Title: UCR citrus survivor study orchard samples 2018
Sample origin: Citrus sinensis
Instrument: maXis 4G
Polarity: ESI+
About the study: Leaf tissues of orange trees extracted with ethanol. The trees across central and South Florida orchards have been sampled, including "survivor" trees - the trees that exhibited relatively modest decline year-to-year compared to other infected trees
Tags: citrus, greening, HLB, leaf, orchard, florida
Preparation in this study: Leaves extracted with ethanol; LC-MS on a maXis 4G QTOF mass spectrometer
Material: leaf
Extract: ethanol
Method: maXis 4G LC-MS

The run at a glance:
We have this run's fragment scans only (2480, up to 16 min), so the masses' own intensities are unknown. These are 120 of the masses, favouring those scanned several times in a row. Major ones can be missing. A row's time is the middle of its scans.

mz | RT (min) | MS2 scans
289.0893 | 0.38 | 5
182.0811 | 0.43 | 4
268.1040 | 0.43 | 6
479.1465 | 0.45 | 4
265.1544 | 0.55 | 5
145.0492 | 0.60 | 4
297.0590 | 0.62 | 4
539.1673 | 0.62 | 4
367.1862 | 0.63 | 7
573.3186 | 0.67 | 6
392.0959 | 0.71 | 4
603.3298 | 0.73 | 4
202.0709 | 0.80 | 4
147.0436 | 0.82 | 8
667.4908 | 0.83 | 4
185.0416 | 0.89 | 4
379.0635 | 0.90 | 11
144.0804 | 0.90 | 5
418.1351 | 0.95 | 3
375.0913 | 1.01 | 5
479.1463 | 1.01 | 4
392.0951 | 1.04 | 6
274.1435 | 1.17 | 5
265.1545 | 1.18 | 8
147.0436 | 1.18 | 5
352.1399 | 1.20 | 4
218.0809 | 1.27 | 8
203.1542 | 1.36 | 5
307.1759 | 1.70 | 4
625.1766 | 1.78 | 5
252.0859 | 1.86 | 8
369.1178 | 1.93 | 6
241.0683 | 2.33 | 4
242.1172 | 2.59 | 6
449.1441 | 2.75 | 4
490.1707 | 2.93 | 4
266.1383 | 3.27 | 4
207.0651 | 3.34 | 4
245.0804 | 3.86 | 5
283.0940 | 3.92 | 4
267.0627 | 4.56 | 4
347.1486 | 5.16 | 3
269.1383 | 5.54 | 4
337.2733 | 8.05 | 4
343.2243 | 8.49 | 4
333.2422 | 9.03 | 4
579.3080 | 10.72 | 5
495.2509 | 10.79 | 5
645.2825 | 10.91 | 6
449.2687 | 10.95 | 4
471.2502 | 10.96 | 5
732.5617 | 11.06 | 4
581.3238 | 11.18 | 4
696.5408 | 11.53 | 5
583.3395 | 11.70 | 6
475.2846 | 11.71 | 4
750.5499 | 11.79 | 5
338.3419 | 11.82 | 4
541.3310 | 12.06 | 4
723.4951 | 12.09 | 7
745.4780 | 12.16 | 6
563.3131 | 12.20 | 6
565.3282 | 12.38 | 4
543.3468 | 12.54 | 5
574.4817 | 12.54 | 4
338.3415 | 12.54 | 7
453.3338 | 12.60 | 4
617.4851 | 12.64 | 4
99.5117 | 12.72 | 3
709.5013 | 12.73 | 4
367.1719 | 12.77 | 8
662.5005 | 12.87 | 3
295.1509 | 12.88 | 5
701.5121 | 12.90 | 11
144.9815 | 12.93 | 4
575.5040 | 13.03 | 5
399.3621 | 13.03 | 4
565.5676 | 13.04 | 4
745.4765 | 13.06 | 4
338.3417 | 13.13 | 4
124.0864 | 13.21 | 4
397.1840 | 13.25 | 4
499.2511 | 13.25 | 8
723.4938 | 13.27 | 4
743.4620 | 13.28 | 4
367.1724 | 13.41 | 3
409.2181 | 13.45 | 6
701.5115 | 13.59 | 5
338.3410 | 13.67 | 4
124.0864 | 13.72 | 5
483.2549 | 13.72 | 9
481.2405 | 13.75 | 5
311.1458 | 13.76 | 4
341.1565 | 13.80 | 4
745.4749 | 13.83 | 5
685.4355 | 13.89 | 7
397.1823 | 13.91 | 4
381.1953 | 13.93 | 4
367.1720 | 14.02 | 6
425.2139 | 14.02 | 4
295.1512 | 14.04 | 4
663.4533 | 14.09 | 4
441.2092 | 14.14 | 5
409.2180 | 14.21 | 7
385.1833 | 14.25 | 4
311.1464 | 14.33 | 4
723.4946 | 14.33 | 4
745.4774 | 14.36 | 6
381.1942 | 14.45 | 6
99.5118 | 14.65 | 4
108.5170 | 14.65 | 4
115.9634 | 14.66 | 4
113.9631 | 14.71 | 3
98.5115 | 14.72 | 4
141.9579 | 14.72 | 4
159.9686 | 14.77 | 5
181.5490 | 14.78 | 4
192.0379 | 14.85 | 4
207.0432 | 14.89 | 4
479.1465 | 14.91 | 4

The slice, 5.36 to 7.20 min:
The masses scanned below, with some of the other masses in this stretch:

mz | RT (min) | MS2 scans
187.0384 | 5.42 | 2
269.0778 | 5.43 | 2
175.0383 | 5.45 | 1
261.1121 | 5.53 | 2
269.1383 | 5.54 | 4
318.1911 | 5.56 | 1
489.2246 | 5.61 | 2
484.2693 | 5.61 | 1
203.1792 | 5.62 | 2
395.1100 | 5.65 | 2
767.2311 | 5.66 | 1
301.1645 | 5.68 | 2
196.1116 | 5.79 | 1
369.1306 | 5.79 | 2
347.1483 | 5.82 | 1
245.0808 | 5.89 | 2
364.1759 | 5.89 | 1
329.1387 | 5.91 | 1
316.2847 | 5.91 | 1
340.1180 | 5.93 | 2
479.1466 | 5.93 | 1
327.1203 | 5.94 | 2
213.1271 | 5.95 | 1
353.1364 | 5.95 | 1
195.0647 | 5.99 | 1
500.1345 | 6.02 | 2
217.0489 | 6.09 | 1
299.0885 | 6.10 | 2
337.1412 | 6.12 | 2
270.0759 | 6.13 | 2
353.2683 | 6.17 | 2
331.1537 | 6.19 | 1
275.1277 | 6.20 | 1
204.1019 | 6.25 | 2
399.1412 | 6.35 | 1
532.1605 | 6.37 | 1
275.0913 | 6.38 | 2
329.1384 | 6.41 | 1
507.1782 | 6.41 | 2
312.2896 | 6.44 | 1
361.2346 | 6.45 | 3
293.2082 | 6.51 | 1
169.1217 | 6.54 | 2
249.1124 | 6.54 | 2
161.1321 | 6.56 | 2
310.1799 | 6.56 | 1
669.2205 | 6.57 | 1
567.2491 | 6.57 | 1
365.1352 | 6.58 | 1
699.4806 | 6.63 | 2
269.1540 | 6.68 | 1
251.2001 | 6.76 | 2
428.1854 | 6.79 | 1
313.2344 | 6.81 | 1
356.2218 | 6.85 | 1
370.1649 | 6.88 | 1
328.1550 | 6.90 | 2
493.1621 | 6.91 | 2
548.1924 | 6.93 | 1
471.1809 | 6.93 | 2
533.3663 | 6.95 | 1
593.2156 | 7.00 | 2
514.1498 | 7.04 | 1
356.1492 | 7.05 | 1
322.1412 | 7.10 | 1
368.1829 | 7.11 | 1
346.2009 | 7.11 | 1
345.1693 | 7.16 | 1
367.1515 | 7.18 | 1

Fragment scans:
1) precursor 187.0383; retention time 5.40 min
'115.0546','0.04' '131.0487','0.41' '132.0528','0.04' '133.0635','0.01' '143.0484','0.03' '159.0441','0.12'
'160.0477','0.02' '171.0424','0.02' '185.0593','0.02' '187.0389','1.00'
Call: Composition C11H7O3+; not identified further. (p = 0.99). Likely class: Coumarins and derivatives.
Fragment ions:
115.0546 C9H7+ (C2O3 lost)
131.0487 C9H7O+ (C2O2 lost)
143.0484 C10H7O+ (CO2 lost)
159.0441 C10H7O2+ (CO lost)
187.0389 C11H7O3+ (precursor)

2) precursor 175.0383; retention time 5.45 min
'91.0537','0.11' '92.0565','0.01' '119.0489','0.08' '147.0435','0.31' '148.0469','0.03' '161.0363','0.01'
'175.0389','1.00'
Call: Composition C10H7O3+; not identified further. (p = 1.00).
Fragment ions:
91.0537 C7H7+ (C3O3 lost)
119.0489 C8H7O+ (C2O2 lost)
147.0435 C9H7O2+ (CO lost)
175.0389 C10H7O3+ (precursor)

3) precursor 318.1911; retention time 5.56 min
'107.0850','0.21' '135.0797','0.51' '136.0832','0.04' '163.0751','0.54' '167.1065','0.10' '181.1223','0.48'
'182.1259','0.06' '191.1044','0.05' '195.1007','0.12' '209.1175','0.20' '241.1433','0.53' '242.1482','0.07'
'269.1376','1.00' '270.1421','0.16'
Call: C15H28NO6+; most likely C15H24O6 as [M+NH4]+. No structure assigned. (p = 0.96).
Fragment ions:
107.0850 C8H11+
135.0797 C9H11O+
163.0751 C10H11O2+
167.1065 C10H15O2+ (C5H13NO4 lost)
181.1223 C11H17O2+ (C4H11NO4 lost)
209.1175 C12H17O3+
241.1433 C13H21O4+ (C2H7NO2 lost)
269.1376 C14H21O5+

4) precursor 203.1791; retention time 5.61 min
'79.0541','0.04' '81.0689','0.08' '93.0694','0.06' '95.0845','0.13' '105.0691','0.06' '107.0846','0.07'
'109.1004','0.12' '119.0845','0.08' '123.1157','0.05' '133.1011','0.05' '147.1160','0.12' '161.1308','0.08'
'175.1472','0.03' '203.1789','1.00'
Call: Composition C15H23+; not identified further. (p = 1.00).
Fragment ions:
79.0541 C6H7+ (C9H16 lost)
81.0689 C6H9+ (C9H14 lost)
93.0694 C7H9+ (C8H14 lost)
95.0845 C7H11+ (C8H12 lost)
105.0691 C8H9+ (C7H14 lost)
107.0846 C8H11+ (C7H12 lost)
109.1004 C8H13+ (C7H10 lost)
119.0845 C9H11+ (C6H12 lost)
123.1157 C9H15+ (C6H8 lost)
133.1011 C10H13+ (C5H10 lost)
147.1160 C11H15+ (C4H8 lost)
175.1472 C13H19+ (C2H4 lost)
203.1789 C15H23+ (precursor)

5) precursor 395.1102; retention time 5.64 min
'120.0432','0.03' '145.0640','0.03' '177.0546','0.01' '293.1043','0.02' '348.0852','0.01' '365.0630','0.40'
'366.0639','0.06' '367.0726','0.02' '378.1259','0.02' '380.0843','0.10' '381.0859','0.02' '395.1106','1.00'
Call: Likely Tangeritin, COc1ccc(-c2cc(=O)c3c(OC)c(OC)c(OC)c(OC)c3o2)cc1 or a close isomer (C20H20O7, [M+Na]+). (p = 0.73).
Ranked candidates for C20H20O7 [M+Na]+:
Tangeritin, COc1ccc(-c2cc(=O)c3c(OC)c(OC)c(OC)c(OC)c3o2)cc1, p=38%
5,6,7,8-tetramethoxy-2-(2-methoxyphenyl)chromen-4-one, COc1ccccc1-c1cc(=O)c2c(OC)c(OC)c(OC)c(OC)c2o1, p=5%
Sinensetin, COc1ccc(-c2cc(=O)c3c(OC)c(OC)c(OC)cc3o2)cc1OC, p=4%
not listed, p=53%
Fragment ions:
145.0640 C10H9O+
365.0630 C18H14NaO7+ (C2H6 lost)
380.0843 C19H17NaO7+•
395.1106 C20H20NaO7+ (precursor)

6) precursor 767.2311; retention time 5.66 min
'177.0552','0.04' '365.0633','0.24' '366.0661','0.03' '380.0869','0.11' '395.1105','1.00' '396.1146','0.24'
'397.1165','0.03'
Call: Comes out with scan 5, and together they fit one molecule, C20H20O7, as [M+Na]+ there and [2M+Na]+ here. The ion is then C40H40NaO14+.

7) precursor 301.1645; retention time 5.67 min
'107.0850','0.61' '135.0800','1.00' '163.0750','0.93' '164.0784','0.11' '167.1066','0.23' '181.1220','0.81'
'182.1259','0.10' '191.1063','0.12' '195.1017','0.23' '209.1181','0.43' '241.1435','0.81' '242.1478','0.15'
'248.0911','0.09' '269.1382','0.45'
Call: C15H25O6+; most likely C15H24O6 as [M+H]+. No structure assigned. (p = 0.97).
Fragment ions:
107.0850 C8H11+ (C7H14O6 lost)
135.0800 C9H11O+ (C6H14O5 lost)
163.0750 C10H11O2+
167.1066 C10H15O2+ (C5H10O4 lost)
181.1220 C11H17O2+ (C4H8O4 lost)
191.1063 C12H15O2+
195.1017 C11H15O3+ (C4H10O3 lost)
241.1435 C13H21O4+ (C2H4O2 lost)
269.1382 C14H21O5+ (CH4O lost)

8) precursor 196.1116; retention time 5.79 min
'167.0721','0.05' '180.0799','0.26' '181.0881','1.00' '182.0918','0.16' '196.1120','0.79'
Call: Composition C14H14N+; not identified further. (p = 1.00).
Fragment ions:
180.0799 C13H10N+ (CH4 lost)
181.0881 C13H11N+•
196.1120 C14H14N+ (precursor)

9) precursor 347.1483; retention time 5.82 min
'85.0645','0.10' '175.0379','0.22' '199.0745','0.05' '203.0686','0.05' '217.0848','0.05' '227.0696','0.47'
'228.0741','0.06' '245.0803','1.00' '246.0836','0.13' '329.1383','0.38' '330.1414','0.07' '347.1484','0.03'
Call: Composition C19H23O6+; not identified further. (p = 1.00). Likely class: Coumarins and derivatives.
Fragment ions:
85.0645 C5H9O+
175.0379 C10H7O3+ (C9H16O3 lost)
199.0745 C13H11O2+ (C6H12O4 lost)
203.0686 C12H11O3+ (C7H12O3 lost)
217.0848 C13H13O3+ (C6H10O3 lost)
227.0696 C14H11O3+ (C5H12O3 lost)
245.0803 C14H13O4+ (C5H10O2 lost)
329.1383 C19H21O5+ (H2O lost)
347.1484 C19H23O6+ (precursor)

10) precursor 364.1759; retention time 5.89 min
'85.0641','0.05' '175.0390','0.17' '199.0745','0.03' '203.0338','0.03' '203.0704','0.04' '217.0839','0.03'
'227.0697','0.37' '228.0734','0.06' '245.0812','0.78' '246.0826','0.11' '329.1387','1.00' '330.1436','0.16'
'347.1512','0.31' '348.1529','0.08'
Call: Tentatively CC(C)CC(=O)OC1C(O)c2c(ccc3ccc(=O)oc23)OC1(C)C or a related isomer (C19H22O6, [M+NH4]+). (p = 0.51). Likely class: Coumarins and derivatives.
Ranked candidates for C19H22O6 [M+NH4]+:
CC(C)CC(=O)OC1C(O)c2c(ccc3ccc(=O)oc23)OC1(C)C, p=34%
CC(C)CC(=O)OC1c2c(ccc3ccc(=O)oc23)OC(C)(C)C1O, p=8%
CCC(C)C(=O)OC1C(O)c2c(ccc3ccc(=O)oc23)OC1(C)C, p=6%
CCC(C)C(=O)OC1c2c(ccc3ccc(=O)oc23)OC(C)(C)C1O, p=3%
not listed, p=49%
Fragment ions:
85.0641 C5H9O+
175.0390 C10H7O3+ (C9H19NO3 lost)
245.0812 C14H13O4+ (C5H13NO2 lost)
329.1387 C19H21O5+ (H2O + NH3 lost)

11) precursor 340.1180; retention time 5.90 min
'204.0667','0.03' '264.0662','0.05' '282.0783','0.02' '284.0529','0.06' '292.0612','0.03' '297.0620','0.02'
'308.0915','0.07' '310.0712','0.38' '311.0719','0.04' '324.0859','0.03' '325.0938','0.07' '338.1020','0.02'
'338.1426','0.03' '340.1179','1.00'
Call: C19H18NO5+; most likely C19H17NO5 as [M+H]+. No structure assigned. (p = 0.96).
Ranked candidates for C19H17NO5 [M+H]+:
COc1c(O)ccc2c(=O)c3c(O)cc4c(c3[nH]c12)C=CC(C)(C)O4, p=20%
Citracridone III, Cn1c2c(O)c(O)ccc2c(=O)c2c(O)cc3c(c21)C=CC(C)(C)O3, p=5%
not listed, p=75%
Fragment ions:
284.0529 C15H10NO5+ (C4H8 lost)
308.0915 C18H14NO4+ (CH4O lost)
310.0712 C17H12NO5+ (C2H6 lost)
324.0859 C18H14NO5+ (CH4 lost)
325.0938 C18H15NO5+•
340.1179 C19H18NO5+ (precursor)

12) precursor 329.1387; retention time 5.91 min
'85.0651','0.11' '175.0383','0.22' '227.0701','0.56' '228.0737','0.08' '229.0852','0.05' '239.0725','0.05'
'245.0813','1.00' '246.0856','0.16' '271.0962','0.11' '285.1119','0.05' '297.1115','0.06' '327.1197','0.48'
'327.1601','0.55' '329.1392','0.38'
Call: Appears at about the same time as scan 10, and together they fit one molecule, C19H22O6, as [M+NH4]+ there and [M+H-H2O]+ here. The ion is then C19H21O5+.
Fragment ions:
85.0651 C5H9O+
175.0383 C10H7O3+ (C9H14O2 lost)
227.0701 C14H11O3+ (C5H10O2 lost)
229.0852 C14H13O3+ (C5H8O2 lost)
245.0813 C14H13O4+ (C5H8O lost)
271.0962 C16H15O4+ (C3H6O lost)
285.1119 C17H17O4+ (C2H4O lost)
297.1115 C18H17O4+ (CH4O lost)
329.1392 C19H21O5+ (precursor)

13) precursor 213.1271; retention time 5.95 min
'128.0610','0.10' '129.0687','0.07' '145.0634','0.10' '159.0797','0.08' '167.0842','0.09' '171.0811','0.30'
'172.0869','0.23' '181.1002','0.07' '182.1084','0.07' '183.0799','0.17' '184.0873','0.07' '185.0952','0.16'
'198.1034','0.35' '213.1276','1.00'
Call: Composition C15H17O+; not identified further. (p = 1.00).
Fragment ions:
128.0610 C10H8+•
129.0687 C10H9+ (C5H8O lost)
145.0634 C10H9O+ (C5H8 lost)
159.0797 C11H11O+ (C4H6 lost)
167.0842 C13H11+ (C2H6O lost)
172.0869 C12H12O+•
181.1002 C14H13+ (CH4O lost)
182.1084 C14H14+•
183.0799 C13H11O+ (C2H6 lost)
184.0873 C13H12O+•
185.0952 C13H13O+ (C2H4 lost)
198.1034 C14H14O+•
213.1276 C15H17O+ (precursor)

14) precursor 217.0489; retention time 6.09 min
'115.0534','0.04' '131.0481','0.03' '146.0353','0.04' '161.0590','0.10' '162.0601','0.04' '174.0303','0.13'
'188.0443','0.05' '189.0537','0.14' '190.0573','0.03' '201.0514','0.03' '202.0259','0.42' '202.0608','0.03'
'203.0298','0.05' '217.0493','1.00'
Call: C12H9O4+; most likely C12H8O4 as [M+H]+. No structure assigned. (p = 0.98). Likely class: Coumarins and derivatives.
Fragment ions:
115.0534 C9H7+ (C3H2O4 lost)
131.0481 C9H7O+ (C3H2O3 lost)
161.0590 C10H9O2+ (C2O2 lost)
174.0303 C10H6O3+•
189.0537 C11H9O3+ (CO lost)
202.0259 C11H6O4+•
217.0493 C12H9O4+ (precursor)

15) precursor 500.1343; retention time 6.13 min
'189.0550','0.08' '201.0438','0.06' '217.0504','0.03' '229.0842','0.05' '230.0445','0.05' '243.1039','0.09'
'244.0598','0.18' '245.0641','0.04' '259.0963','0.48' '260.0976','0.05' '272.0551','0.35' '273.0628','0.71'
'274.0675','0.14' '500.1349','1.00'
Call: C28H22NO8+; most likely C28H21NO8 as [M+H]+. No structure assigned. (p = 0.98). Likely class: Quinolines and derivatives.
Ranked candidates for C28H21NO8 [M+H]+:
COc1cc(O)c2c(=O)c3ccc(O)c(OC4=CC(C)(C)Oc5ccc6ccc(=O)oc6c54)c3[nH]c2c1 (in silico), p=6%
Cn1c2cc(O)cc(O)c2c(=O)c2ccc3c(c21)OCC(C)(C=Cc1c(O)ccc2ccc(=O)oc12)O3 (in silico), p=4%
not listed, p=90%
Fragment ions:
189.0550 C11H9O3+
229.0842 C14H13O3+
230.0445 C12H8NO4+
243.1039 C18H13N+•
244.0598 C13H10NO4+
259.0963 C15H15O4+
272.0551 C14H10NO5+
273.0628 C14H11NO5+•
500.1349 C28H22NO8+ (precursor)

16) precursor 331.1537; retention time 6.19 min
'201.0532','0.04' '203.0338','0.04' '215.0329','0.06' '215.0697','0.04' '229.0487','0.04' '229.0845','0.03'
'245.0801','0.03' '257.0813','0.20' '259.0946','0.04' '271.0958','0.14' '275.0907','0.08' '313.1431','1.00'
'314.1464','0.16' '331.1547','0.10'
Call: Composition C19H23O5+; not identified further. (p = 1.00).
Fragment ions:
215.0329 C12H7O4+ (C7H16O lost)
229.0487 C13H9O4+ (C6H14O lost)
257.0813 C15H13O4+ (C4H10O lost)
271.0958 C16H15O4+ (C3H8O lost)
275.0907 C15H15O5+ (C4H8 lost)
313.1431 C19H21O4+ (H2O lost)
331.1547 C19H23O5+ (precursor)

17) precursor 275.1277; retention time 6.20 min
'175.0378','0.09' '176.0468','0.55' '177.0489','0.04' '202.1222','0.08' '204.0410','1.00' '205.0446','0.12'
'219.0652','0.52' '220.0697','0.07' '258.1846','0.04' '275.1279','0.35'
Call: Formula C16H18O4, ion [M+H]+. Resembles O-Methylcedrelopsin (COc1cc2ccc(=O)oc2c(CC=C(C)C)c1OC) but not peak for peak; possibly an isomer. Compound class: Phenylpropanoids and polyketides / Coumarins and derivatives.
Fragment ions:
176.0468 C10H8O3+•
204.0410 C11H8O4+•
219.0652 C12H11O4+ (C4H8 lost)
275.1279 C16H19O4+ (precursor)

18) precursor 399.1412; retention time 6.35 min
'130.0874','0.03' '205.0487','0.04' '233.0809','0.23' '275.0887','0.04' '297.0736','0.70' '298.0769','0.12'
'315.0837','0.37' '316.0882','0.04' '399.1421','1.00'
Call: C20H24NaO7+; most likely C20H24O7 as [M+Na]+. No structure assigned. (p = 0.97). Likely class: Coumarins and derivatives.
Fragment ions:
205.0487 C11H9O4+ (C9H15NaO3 lost)
233.0809 C13H13O4+ (C7H11NaO3 lost)
275.0887 C13H16NaO5+ (C7H8O2 lost)
399.1421 C20H24NaO7+ (precursor)

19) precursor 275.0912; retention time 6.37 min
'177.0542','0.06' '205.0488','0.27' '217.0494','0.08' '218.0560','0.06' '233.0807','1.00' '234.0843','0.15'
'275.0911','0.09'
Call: Composition C15H15O5+; not identified further. (p = 1.00).
Fragment ions:
177.0542 C10H9O3+ (C5H6O2 lost)
205.0488 C11H9O4+ (C4H6O lost)
217.0494 C12H9O4+ (C3H6O lost)
233.0807 C13H13O4+ (C2H2O lost)
275.0911 C15H15O5+ (precursor)

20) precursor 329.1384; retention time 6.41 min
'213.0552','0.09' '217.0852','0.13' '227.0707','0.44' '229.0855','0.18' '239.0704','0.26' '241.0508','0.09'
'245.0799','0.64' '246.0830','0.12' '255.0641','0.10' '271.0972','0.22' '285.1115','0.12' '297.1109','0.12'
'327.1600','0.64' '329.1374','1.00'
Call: Composition C19H21O5+; not identified further. (p = 0.99). Likely class: Coumarins and derivatives.
Fragment ions:
217.0852 C13H13O3+ (C6H8O2 lost)
227.0707 C14H11O3+ (C5H10O2 lost)
229.0855 C14H13O3+ (C5H8O2 lost)
239.0704 C15H11O3+ (C4H10O2 lost)
245.0799 C14H13O4+ (C5H8O lost)
255.0641 C15H11O4+ (C4H10O lost)
285.1115 C17H17O4+ (C2H4O lost)
297.1109 C18H17O4+ (CH4O lost)
329.1374 C19H21O5+ (precursor)

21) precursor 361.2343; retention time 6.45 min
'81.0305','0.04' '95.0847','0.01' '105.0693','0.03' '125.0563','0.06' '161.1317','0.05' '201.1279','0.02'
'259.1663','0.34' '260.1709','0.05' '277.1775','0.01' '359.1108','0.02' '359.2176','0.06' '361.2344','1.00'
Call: C20H34NaO4+; most likely C20H34O4 as [M+Na]+. No structure assigned. (p = 0.96).
Fragment ions:
81.0305 C3H6NaO+
105.0693 C8H9+
125.0563 C5H10NaO2+
161.1317 C12H17+
259.1663 C15H24NaO2+ (C5H10O2 lost)
361.2344 C20H34NaO4+ (precursor)

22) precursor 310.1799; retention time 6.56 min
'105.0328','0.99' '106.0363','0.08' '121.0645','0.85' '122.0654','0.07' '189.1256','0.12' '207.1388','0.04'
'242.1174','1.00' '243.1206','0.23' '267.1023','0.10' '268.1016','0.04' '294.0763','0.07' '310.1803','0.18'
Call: Composition C20H24NO2+; not identified further. (p = 1.00). Likely class: Benzene and substituted derivatives.
Fragment ions:
105.0328 C7H5O+
121.0645 C8H9O+ (C12H15NO lost)
242.1174 C15H16NO2+ (C5H8 lost)
310.1803 C20H24NO2+ (precursor)

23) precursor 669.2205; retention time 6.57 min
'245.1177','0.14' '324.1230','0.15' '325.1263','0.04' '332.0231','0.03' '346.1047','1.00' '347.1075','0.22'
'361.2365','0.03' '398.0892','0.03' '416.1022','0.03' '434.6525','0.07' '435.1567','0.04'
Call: Composition C38H34N2NaO8+; not identified further. (p = 0.94).
Fragment ions:
324.1230 C19H18NO4+

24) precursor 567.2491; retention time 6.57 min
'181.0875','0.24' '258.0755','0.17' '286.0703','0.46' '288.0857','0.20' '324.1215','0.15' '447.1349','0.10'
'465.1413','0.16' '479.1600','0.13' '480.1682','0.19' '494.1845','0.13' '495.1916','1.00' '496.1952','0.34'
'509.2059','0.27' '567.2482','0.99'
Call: Ion formula probably C34H35N2O6+. (p = 0.59).
Fragment ions:
181.0875 C13H11N+•
258.0755 C14H12NO4+
286.0703 C15H12NO5+
288.0857 C15H14NO5+
324.1215 C19H18NO4+
465.1413 C28H21N2O5+ (C6H14O lost)
479.1600 C29H23N2O5+ (C5H12O lost)
494.1845 C30H26N2O5+•
495.1916 C30H27N2O5+ (C4H8O lost)
509.2059 C31H29N2O5+ (C3H6O lost)
567.2482 C34H35N2O6+ (precursor)

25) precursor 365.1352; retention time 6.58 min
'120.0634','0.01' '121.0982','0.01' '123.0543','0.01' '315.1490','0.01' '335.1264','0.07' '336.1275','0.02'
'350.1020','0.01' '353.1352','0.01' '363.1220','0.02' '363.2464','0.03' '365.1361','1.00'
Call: Ion formula probably C20H22NaO5+. May be an in-source fragment.

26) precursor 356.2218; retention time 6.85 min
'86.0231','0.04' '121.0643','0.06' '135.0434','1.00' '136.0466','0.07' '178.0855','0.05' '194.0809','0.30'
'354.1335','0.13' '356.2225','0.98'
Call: Composition C22H30NO3+; not identified further. (p = 0.93).
Fragment ions:
86.0231 C3H4NO2+
121.0643 C8H9O+
135.0434 C8H7O2+
178.0855 C10H12NO2+ (C12H18O lost)
194.0809 C10H12NO3+ (C12H18 lost)
356.2225 C22H30NO3+ (precursor)

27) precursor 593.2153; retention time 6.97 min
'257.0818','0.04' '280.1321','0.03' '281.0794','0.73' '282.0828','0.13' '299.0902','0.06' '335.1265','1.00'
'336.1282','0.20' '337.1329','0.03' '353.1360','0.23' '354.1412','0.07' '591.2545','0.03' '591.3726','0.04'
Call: C34H34NaO8+; most likely C34H34O8 as [M+Na]+. No structure assigned. (p = 0.93). Likely class: Coumarins and derivatives.
Fragment ions:
281.0794 C17H13O4+
299.0902 C17H15O5+
335.1265 C21H19O4+

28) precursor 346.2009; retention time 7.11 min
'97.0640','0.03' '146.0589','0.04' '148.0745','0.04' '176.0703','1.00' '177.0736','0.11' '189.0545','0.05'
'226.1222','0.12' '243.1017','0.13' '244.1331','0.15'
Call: Composition C20H28NO4+; not identified further. (p = 1.00).
Fragment ions:
176.0703 C10H10NO2+ (C10H18O2 lost)
189.0545 C11H9O3+ (C9H19NO lost)
226.1222 C15H16NO+ (C5H12O3 lost)
243.1017 C15H15O3+ (C5H13NO lost)
244.1331 C15H18NO2+ (C5H10O2 lost)

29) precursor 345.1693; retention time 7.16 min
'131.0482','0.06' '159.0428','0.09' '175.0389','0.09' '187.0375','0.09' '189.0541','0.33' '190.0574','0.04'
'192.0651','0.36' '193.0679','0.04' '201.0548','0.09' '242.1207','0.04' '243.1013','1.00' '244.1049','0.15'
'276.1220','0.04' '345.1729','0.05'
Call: C20H25O5+; most likely C20H24O5 as [M+H]+. No structure assigned. (p = 0.94). Likely class: Coumarins and derivatives.
Ranked candidates for C20H24O5 [M+H]+:
C=C(C)C(COC(=O)CC(C)C)c1c(OC)ccc2ccc(=O)oc12, p=7%
COc1ccc2ccc(=O)oc2c1CC=C(C)COC(=O)CC(C)C, p=5%
not listed, p=88%
Fragment ions:
131.0482 C9H7O+
159.0428 C10H7O2+ (C10H18O3 lost)
175.0389 C10H7O3+ (C10H18O2 lost)
187.0375 C11H7O3+ (C9H18O2 lost)
189.0541 C11H9O3+ (C9H16O2 lost)
201.0548 C12H9O3+ (C8H16O2 lost)
243.1013 C15H15O3+ (C5H10O2 lost)

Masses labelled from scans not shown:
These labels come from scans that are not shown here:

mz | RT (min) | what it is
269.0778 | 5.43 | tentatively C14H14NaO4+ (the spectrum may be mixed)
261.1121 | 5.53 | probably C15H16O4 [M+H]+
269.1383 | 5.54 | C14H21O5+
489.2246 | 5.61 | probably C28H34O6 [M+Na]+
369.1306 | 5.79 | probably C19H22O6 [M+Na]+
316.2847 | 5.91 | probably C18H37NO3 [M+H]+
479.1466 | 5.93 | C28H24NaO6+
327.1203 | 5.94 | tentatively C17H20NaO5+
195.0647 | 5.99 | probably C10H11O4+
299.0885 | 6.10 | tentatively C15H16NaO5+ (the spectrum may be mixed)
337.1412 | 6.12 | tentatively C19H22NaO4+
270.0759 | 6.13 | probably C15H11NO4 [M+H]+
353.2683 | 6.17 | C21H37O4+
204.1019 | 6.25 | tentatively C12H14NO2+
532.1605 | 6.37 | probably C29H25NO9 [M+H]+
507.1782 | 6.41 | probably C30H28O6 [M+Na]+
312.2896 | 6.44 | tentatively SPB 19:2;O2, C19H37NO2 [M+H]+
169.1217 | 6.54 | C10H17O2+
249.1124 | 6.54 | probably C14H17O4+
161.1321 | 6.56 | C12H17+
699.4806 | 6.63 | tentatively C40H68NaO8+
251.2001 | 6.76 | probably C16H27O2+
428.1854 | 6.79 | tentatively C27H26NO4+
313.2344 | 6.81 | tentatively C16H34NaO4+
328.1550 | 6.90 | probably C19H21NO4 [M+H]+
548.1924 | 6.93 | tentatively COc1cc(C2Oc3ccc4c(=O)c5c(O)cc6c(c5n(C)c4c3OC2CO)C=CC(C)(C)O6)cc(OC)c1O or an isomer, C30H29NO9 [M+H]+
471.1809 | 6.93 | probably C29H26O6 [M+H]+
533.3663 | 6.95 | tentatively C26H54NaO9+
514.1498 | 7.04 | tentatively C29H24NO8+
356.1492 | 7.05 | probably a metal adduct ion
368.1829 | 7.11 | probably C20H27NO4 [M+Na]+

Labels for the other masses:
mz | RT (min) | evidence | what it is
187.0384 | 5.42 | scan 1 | C11H7O3+
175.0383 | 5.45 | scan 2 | C10H7O3+
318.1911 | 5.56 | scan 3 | probably C15H24O6 [M+NH4]+
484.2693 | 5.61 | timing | probably [M+NH4]+ of the molecule that gives 489.2246 (C28H34O6)
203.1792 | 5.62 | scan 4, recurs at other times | C15H23+ (perhaps background, or a peak's tail)
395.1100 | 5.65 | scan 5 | likely Tangeritin or an isomer, C20H20O7 [M+Na]+
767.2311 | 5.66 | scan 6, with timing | probably [2M+Na]+ of the molecule that gives 395.1100 (likely Tangeritin or an isomer)
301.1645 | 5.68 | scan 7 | probably C15H24O6 [M+H]+
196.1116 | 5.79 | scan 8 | C14H14N+
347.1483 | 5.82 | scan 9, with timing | probably [M+H]+ of the molecule that gives 364.1759 (C19H22O6)
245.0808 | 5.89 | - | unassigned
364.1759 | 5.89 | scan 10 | tentatively CC(C)CC(=O)OC1C(O)c2c(ccc3ccc(=O)oc23)OC1(C)C or an isomer, C19H22O6 [M+NH4]+
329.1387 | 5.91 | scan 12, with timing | probably [M+H-H2O]+ of the molecule that gives 364.1759 (C19H22O6)
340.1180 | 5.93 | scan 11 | probably C19H17NO5 [M+H]+
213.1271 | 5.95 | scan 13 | C15H17O+
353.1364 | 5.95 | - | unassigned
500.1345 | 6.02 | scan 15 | probably C28H21NO8 [M+H]+
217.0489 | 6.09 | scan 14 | probably C12H8O4 [M+H]+
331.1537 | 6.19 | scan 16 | C19H23O5+
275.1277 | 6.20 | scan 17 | tentatively O-Methylcedrelopsin or an isomer, C16H18O4 [M+H]+
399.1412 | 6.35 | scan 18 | probably C20H24O7 [M+Na]+
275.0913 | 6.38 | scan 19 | C15H15O5+
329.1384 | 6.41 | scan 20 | C19H21O5+
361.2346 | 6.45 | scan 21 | probably C20H34O4 [M+Na]+
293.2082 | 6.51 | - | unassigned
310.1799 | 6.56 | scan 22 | C20H24NO2+
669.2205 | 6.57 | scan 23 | C38H34N2NaO8+
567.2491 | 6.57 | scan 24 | tentatively C34H35N2O6+
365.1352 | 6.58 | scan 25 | tentatively C20H22NaO5+
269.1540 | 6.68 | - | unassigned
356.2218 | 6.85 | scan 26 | C22H30NO3+
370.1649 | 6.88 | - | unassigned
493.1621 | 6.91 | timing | probably [M+Na]+ of the molecule that gives 471.1809 (C29H26O6)
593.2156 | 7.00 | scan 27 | probably C34H34O8 [M+Na]+
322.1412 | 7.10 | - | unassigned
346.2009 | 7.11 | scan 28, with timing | probably [M+H]+ of the molecule that gives 368.1829 (C20H27NO4)
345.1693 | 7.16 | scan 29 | probably C20H24O5 [M+H]+
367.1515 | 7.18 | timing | probably [M+Na]+ of the molecule that gives 345.1693 (C20H24O5)

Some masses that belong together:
- At 5.61 min, 2 masses probably come from one molecule, C28H34O6: 489.2246 [M+Na]+ and 484.2693 [M+NH4]+.
- At 5.65 min, 2 masses probably come from one molecule, likely Tangeritin or an isomer (C20H20O7): 395.1100 [M+Na]+ and 767.2311 [2M+Na]+.
- At 5.89 min, 3 masses probably come from one molecule, tentatively CC(C)CC(=O)OC1C(O)c2c(ccc3ccc(=O)oc23)OC1(C)C or an isomer (C19H22O6): 364.1759 [M+NH4]+, 347.1483 [M+H]+ and 329.1387 [M+H-H2O]+.
- At 6.93 min, 2 masses probably come from one molecule, C29H26O6: 471.1809 [M+H]+ and 493.1621 [M+Na]+.
- At 7.11 min, 2 masses probably come from one molecule, C20H27NO4: 368.1829 [M+Na]+ and 346.2009 [M+H]+.
- At 7.16 min, 2 masses probably come from one molecule, C20H24O5: 345.1693 [M+H]+ and 367.1515 [M+Na]+.